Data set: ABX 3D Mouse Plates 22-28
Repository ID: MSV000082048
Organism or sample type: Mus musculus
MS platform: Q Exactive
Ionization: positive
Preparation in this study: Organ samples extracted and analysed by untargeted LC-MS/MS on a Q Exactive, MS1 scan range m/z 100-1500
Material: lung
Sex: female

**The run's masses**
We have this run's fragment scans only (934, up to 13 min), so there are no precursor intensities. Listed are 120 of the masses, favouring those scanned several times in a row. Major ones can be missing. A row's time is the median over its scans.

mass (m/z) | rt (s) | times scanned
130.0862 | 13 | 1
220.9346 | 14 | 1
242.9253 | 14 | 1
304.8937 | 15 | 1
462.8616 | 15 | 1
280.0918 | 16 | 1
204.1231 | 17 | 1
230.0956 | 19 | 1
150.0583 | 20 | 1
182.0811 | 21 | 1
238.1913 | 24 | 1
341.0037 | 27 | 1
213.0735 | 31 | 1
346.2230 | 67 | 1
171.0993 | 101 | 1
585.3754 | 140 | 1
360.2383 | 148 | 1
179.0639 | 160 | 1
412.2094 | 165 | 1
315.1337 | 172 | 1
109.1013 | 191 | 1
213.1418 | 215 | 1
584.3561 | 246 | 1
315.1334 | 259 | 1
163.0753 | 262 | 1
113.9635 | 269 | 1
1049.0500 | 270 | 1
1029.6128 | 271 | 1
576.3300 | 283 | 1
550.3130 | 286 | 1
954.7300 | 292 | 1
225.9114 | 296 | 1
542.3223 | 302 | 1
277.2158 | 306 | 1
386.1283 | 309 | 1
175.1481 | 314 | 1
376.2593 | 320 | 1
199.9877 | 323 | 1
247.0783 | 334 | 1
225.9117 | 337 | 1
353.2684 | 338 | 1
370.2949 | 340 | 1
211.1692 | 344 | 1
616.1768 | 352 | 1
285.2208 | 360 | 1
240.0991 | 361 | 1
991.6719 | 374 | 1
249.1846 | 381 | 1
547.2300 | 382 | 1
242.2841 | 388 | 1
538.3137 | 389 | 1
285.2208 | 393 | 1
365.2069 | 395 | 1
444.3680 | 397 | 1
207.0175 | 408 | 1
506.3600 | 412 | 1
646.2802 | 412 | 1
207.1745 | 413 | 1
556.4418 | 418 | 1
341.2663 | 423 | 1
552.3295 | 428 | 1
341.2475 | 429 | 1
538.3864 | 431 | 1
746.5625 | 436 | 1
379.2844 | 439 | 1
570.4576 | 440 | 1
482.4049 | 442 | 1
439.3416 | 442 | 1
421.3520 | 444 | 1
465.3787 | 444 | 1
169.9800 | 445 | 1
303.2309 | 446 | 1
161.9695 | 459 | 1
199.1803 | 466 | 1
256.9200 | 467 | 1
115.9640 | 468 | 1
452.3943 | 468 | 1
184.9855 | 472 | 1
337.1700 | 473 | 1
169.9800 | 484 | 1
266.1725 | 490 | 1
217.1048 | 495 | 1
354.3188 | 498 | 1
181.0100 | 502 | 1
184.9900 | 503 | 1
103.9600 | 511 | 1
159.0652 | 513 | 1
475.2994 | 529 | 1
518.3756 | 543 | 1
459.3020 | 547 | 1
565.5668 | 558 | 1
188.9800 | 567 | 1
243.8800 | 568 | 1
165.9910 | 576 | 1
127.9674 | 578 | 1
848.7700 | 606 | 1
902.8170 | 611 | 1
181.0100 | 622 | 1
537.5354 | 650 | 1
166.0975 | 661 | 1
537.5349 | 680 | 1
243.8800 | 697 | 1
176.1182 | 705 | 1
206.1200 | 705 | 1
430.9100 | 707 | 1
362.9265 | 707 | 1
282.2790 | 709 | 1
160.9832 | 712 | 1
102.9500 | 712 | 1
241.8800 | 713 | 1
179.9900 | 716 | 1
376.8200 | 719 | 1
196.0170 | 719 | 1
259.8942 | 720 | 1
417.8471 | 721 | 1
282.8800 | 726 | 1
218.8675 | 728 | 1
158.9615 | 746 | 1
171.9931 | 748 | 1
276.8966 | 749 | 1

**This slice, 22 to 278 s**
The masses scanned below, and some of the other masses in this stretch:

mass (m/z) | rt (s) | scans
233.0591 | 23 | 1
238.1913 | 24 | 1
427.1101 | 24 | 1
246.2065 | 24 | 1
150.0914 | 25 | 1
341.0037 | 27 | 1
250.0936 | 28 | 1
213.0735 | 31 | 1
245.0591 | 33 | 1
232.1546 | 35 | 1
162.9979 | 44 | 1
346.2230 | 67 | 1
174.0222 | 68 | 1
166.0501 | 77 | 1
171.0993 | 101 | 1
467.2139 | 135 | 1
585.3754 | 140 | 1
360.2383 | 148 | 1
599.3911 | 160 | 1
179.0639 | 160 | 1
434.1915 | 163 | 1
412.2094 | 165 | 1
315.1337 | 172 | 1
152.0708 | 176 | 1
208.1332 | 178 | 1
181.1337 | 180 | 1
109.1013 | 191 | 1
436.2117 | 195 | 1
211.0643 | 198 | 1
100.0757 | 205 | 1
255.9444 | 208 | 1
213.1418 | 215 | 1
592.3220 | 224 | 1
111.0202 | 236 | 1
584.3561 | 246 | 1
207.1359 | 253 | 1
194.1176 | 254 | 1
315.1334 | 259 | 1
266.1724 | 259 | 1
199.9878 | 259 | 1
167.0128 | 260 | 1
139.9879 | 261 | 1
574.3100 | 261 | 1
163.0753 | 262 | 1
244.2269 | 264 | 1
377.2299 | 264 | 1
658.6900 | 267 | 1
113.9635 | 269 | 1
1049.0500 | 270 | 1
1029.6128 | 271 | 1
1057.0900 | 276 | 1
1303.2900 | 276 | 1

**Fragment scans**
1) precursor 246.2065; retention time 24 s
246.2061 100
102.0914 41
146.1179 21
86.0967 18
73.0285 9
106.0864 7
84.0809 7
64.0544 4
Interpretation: Best ion formula, uncertain: C13H28NO3+. Estimated probability 0.81.
Assigned peaks:
m/z 246.2061 C13H28NO3+ precursor
m/z 146.1179 C7H16NO2+
m/z 106.0864 C4H12NO2+
m/z 102.0914 C5H12NO+
m/z 86.0967 C5H12N+
m/z 84.0809 C5H10N+
m/z 73.0285 C3H5O2+
Ranked candidates for C13H27NO3 [M+H]+:
CC1(C)CC(O)CC(C)(C)N1CCOCCO (in silico) (7%)
CC(C)(O)CON1C(C)(C)CC(O)CC1(C)C (4%)
other (89%)

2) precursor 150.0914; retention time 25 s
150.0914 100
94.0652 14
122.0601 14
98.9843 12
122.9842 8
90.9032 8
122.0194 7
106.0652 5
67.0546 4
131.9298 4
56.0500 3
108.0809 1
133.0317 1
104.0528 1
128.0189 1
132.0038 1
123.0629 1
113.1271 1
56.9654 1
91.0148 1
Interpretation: Composition C9H12NO+; not identified further. Estimated probability 0.93.
Assigned peaks:
m/z 150.0914 C9H12NO+ precursor
m/z 122.0601 C7H8NO+ (C2H4 lost)
m/z 108.0809 C7H10N+ (C2H2O lost)
m/z 106.0652 C7H8N+ (C2H4O lost)
m/z 94.0652 C6H8N+ (C3H4O lost)
m/z 67.0546 C5H7+ (C4H5NO lost)
m/z 56.0500 C3H6N+ (C6H6O lost)

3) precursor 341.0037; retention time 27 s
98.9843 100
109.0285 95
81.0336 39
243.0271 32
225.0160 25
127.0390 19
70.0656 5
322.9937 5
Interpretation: Ion C6H15O12P2+, likely [M+H]+ of C6H14O12P2; structure open. Estimated probability 0.97. Likely class: Organooxygen compounds.
Assigned peaks:
m/z 322.9937 C6H13O11P2+ (H2O lost)
m/z 243.0271 C6H12O8P+ (H3PO4 lost)
m/z 127.0390 C6H7O3+
m/z 109.0285 C6H5O2+
m/z 98.9843 H4O4P+
m/z 81.0336 C5H5O+
Ranked candidates for C6H14O12P2 [M+H]+:
1,6-di-O-phosphono-fructose, O=C(COP(=O)(O)O)C(O)C(O)C(O)COP(=O)(O)O (16%)
Fosfructose, O=P(O)(O)OCC1OC(O)(COP(=O)(O)O)C(O)C1O (14%)
1D-Myo-inositol 1,3-bisphosphate, O=P(O)(O)OC1C(O)C(O)C(O)C(OP(=O)(O)O)C1O (9%)
Glucose-1,6-diphosphate, O=P(O)(O)OCC1OC(OP(=O)(O)O)C(O)C(O)C1O (7%)
O=P(O)(O)OCC1OC(O)C(OP(=O)(O)O)C(O)C1O (in silico) (4%)
other (50%)

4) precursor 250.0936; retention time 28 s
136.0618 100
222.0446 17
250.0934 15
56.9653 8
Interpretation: Composition C10H12N5O3+; not identified further. Another ion of the same compound would help confirm this. Estimated probability 0.97.
Assigned peaks:
m/z 250.0934 C10H12N5O3+ precursor
m/z 136.0618 C5H6N5+

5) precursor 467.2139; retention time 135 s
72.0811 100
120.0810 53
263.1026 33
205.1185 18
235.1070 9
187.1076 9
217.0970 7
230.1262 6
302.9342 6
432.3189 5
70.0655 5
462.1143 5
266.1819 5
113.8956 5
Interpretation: Ion C21H31N4O8+, likely [M+H]+ of C21H30N4O8; structure open. Estimated probability 0.98. Likely class: Polypeptides.
Assigned peaks:
m/z 263.1026 C13H15N2O4+
m/z 235.1070 C12H15N2O3+
m/z 217.0970 C12H13N2O2+
m/z 205.1185 C8H17N2O4+
m/z 187.1076 C8H15N2O3+
m/z 120.0810 C8H10N+
m/z 72.0811 C4H10N+
m/z 70.0655 C4H8N+
Ranked candidates for C21H30N4O8 [M+H]+:
CC(C)C(NC(=O)C(CC(=O)O)NC(=O)C(N)Cc1ccccc1)C(=O)NC(CO)C(=O)O (in silico) (15%)
CC(C)C(NC(=O)C(Cc1ccccc1)NC(=O)C(N)CC(=O)O)C(=O)NC(CO)C(=O)O (in silico) (5%)
other (80%)

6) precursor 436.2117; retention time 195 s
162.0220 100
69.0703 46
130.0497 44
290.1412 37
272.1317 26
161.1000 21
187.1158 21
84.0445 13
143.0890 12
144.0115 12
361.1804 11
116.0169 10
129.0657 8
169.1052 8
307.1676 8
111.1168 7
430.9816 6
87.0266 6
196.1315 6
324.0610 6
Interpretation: Ion C18H34N3O7S+, likely [M+H]+ of C18H33N3O7S; structure open. Estimated probability 0.98. Likely class: Carboxylic acids and derivatives.
Assigned peaks:
m/z 361.1804 C16H29N2O5S+ (C2H5NO2 lost)
m/z 272.1317 C13H22NO3S+
m/z 187.1158 C10H19OS+
m/z 169.1052 C10H17S+
m/z 162.0220 C5H8NO3S+
m/z 161.1000 C8H17OS+
m/z 144.0115 C5H6NO2S+
m/z 143.0890 C8H15S+
m/z 130.0497 C5H8NO3+
m/z 129.0657 C5H9N2O2+
m/z 116.0169 C4H6NOS+
m/z 111.1168 C8H15+
m/z 87.0266 C4H7S+
m/z 84.0445 C4H6NO+
m/z 69.0703 C5H9+

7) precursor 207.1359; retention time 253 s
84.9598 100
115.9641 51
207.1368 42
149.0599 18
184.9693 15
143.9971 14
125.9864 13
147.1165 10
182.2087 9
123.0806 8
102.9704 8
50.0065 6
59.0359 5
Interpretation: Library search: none. No confident formula. Fragments with one fitting formula: 147.1165 C11H15+.

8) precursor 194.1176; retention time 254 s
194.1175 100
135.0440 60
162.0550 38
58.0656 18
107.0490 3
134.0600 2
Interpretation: Tentatively (4-carboxyphenyl)methyl-trimethylazanium, C[N+](C)(C)Cc1ccc(C(=O)O)cc1 (C11H16NO2, [M]+). Estimated probability 0.54.
Assigned peaks:
m/z 194.1175 C11H16NO2+ precursor
m/z 135.0440 C8H7O2+ (C3H9N lost)
m/z 134.0600 C8H8NO+ (C3H8O lost)
m/z 107.0490 C7H7O+ (C4H9NO lost)
m/z 58.0656 C3H8N+
Ranked candidates for C11H16NO2 [M]+:
(4-carboxyphenyl)methyl-trimethylazanium, C[N+](C)(C)Cc1ccc(C(=O)O)cc1 (54%)
(3-carboxyphenyl)methyl-trimethylazanium, C[N+](C)(C)Cc1cccc(C(=O)O)c1 (6%)
other (40%)

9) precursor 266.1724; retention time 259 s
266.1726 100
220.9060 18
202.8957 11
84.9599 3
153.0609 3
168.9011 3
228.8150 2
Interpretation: Reads as inorganic or metal-containing ion. This scan alone may not settle the call. Estimated probability 0.78.

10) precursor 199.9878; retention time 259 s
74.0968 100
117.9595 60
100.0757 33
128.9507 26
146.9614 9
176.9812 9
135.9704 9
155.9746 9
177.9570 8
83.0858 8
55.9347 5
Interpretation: Reads as inorganic or metal-containing ion. Estimated probability 0.80.

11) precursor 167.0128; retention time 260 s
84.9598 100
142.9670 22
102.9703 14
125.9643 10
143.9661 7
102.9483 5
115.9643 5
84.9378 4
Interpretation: Reads as inorganic or metal-containing ion. Estimated probability 0.80.

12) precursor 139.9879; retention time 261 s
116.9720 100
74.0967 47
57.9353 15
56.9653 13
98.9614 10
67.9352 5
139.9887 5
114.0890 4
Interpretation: Reads as inorganic or metal-containing ion. Estimated probability 0.80.

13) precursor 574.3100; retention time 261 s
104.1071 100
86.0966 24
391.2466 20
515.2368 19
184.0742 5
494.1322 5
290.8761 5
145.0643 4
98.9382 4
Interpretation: Tentatively the lipid LPC 18:2;O2 (C26H50NO9P, [M+Na]+). Estimated probability 0.80.
Assigned peaks:
m/z 515.2368 C23H41NaO9P+ (C3H9N lost)
m/z 391.2466 C21H36NaO5+
m/z 145.0643 C10H9O+
m/z 104.1071 C5H14NO+
m/z 86.0966 C5H12N+

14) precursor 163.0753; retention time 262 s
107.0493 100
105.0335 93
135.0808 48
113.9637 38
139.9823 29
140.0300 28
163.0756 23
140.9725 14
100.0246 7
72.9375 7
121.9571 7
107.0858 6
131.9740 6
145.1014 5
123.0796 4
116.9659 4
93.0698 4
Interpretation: Ion C10H11O2+, likely [M+H]+ of C10H10O2; structure open. This scan alone may not settle the call. Estimated probability 0.80.
Assigned peaks:
m/z 163.0756 C10H11O2+ precursor
m/z 135.0808 C9H11O+ (CO lost)
m/z 107.0858 C8H11+ (C2O2 lost)
m/z 107.0493 C7H7O+ (C3H4O lost)
m/z 105.0335 C7H5O+ (C3H6O lost)
m/z 93.0698 C7H9+ (C3H2O2 lost)

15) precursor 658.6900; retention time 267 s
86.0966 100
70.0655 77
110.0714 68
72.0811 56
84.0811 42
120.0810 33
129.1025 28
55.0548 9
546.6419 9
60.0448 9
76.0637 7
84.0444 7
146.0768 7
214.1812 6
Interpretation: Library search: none. No confident formula. Fragments with one fitting formula: 129.1025 C6H13N2O+, 120.0810 C8H10N+, 110.0714 C5H8N3+, 86.0966 C5H12N+, 84.0811 C5H10N+, 84.0444 C4H6NO+, 72.0811 C4H10N+, 70.0655 C4H8N+, 60.0448 C2H6NO+, 55.0548 C4H7+. Commonly read as 120.0810 (phenylalanine immonium), 110.0714 (histidine immonium), 86.0966 (leucine or isoleucine immonium), though other structures fit.

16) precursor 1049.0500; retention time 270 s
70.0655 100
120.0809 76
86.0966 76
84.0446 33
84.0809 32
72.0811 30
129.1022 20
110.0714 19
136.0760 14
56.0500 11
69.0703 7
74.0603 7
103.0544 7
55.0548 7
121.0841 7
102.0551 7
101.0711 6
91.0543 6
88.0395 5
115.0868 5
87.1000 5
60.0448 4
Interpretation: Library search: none. No confident formula. Fragments with one fitting formula: 136.0760 C8H10NO+, 129.1022 C6H13N2O+, 120.0809 C8H10N+, 115.0868 C5H11N2O+, 110.0714 C5H8N3+, 103.0544 C8H7+, 102.0551 C4H8NO2+, 101.0711 C4H9N2O+, 91.0543 C7H7+, 88.0395 C3H6NO2+, 86.0966 C5H12N+, 84.0809 C5H10N+, 84.0446 C4H6NO+, 74.0603 C3H8NO+, 72.0811 C4H10N+, 70.0655 C4H8N+, 69.0703 C5H9+, 56.0500 C3H6N+, 55.0548 C4H7+. Commonly read as 120.0809 (phenylalanine immonium), 110.0714 (histidine immonium), 86.0966 (leucine or isoleucine immonium), though other structures fit.

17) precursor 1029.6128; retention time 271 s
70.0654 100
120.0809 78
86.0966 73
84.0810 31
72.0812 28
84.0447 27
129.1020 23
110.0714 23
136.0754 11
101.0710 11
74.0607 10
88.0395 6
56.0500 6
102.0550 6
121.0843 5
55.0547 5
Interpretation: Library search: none. No confident formula. Fragments with one fitting formula: 136.0754 C8H10NO+, 129.1020 C6H13N2O+, 120.0809 C8H10N+, 110.0714 C5H8N3+, 102.0550 C4H8NO2+, 101.0710 C4H9N2O+, 88.0395 C3H6NO2+, 86.0966 C5H12N+, 84.0810 C5H10N+, 84.0447 C4H6NO+, 72.0812 C4H10N+, 70.0654 C4H8N+, 56.0500 C3H6N+. Commonly read as 120.0809 (phenylalanine immonium), 110.0714 (histidine immonium), 86.0966 (leucine or isoleucine immonium), though other structures fit.

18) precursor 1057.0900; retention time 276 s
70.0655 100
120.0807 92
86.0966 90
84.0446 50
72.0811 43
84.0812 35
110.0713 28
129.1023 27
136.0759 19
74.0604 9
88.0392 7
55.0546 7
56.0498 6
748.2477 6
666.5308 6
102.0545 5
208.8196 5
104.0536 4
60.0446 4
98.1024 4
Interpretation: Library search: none. No confident formula. Fragments with one fitting formula: 136.0759 C8H10NO+, 129.1023 C6H13N2O+, 120.0807 C8H10N+, 110.0713 C5H8N3+, 102.0545 C4H8NO2+, 88.0392 C3H6NO2+, 86.0966 C5H12N+, 84.0812 C5H10N+, 84.0446 C4H6NO+, 74.0604 C3H8NO+, 72.0811 C4H10N+, 70.0655 C4H8N+, 56.0498 C3H6N+, 55.0546 C4H7+. Commonly read as 136.0759 (tyrosine immonium), 120.0807 (phenylalanine immonium), 110.0713 (histidine immonium), though other structures fit.

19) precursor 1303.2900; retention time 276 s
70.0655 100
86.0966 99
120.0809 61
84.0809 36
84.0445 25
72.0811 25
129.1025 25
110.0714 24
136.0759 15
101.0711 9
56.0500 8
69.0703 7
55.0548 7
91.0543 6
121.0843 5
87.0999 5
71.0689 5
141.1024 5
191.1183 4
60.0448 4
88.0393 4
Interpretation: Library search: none. No confident formula. Fragments with one fitting formula: 136.0759 C8H10NO+, 129.1025 C6H13N2O+, 120.0809 C8H10N+, 110.0714 C5H8N3+, 101.0711 C4H9N2O+, 91.0543 C7H7+, 86.0966 C5H12N+, 84.0809 C5H10N+, 84.0445 C4H6NO+, 72.0811 C4H10N+, 70.0655 C4H8N+, 69.0703 C5H9+, 56.0500 C3H6N+, 55.0548 C4H7+. Commonly read as 120.0809 (phenylalanine immonium), 110.0714 (histidine immonium), 86.0966 (leucine or isoleucine immonium), though other structures fit.

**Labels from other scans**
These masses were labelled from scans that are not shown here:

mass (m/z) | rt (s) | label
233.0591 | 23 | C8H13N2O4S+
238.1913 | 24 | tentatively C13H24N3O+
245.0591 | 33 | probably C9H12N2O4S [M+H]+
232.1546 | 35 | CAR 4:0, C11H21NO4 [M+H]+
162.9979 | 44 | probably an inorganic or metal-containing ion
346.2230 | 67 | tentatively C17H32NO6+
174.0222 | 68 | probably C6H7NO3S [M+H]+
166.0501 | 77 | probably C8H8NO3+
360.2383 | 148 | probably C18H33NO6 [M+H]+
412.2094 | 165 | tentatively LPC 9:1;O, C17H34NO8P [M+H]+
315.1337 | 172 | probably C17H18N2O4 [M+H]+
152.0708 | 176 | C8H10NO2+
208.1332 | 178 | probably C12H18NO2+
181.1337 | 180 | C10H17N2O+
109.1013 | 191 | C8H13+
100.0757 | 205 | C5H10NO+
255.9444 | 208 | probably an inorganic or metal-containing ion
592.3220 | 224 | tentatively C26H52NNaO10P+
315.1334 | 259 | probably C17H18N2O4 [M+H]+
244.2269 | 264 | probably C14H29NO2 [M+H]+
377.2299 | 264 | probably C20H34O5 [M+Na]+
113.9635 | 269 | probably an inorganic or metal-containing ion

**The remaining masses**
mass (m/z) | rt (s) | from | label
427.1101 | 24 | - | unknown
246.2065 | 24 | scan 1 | tentatively C13H28NO3+
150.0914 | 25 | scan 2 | C9H12NO+
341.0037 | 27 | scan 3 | probably C6H14O12P2 [M+H]+
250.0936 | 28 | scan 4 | probably C10H12N5O3+
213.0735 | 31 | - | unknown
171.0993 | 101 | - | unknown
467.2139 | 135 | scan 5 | probably C21H30N4O8 [M+H]+
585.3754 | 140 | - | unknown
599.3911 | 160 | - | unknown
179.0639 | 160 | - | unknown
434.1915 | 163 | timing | probably [M+Na]+ of the molecule that gives 412.2094 (tentatively LPC 9:1;O)
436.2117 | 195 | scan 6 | probably C18H33N3O7S [M+H]+
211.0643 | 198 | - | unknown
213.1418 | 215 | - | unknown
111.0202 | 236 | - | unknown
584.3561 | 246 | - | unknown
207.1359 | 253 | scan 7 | unknown
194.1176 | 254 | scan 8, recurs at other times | tentatively (4-carboxyphenyl)methyl-trimethylazanium, C11H16NO2 [M]+, usually a lab contaminant (perhaps background, or a peak's tail)
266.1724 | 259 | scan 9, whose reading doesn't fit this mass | unknown
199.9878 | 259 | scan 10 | probably an inorganic or metal-containing ion
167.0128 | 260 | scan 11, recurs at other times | probably an inorganic or metal-containing ion (perhaps background, or a peak's tail)
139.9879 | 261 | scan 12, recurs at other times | probably an inorganic or metal-containing ion (perhaps background, or a peak's tail)
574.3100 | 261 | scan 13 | tentatively LPC 18:2;O2, C26H50NO9P [M+Na]+
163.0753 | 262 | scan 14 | probably C10H10O2 [M+H]+
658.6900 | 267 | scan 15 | unknown
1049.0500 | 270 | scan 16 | unknown
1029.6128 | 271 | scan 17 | unknown
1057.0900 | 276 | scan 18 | unknown
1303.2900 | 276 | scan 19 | unknown

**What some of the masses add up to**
- At 165 s, 2 masses probably come from one molecule, tentatively LPC 9:1;O (C17H34NO8P): 412.2094 [M+H]+ and 434.1915 [M+Na]+.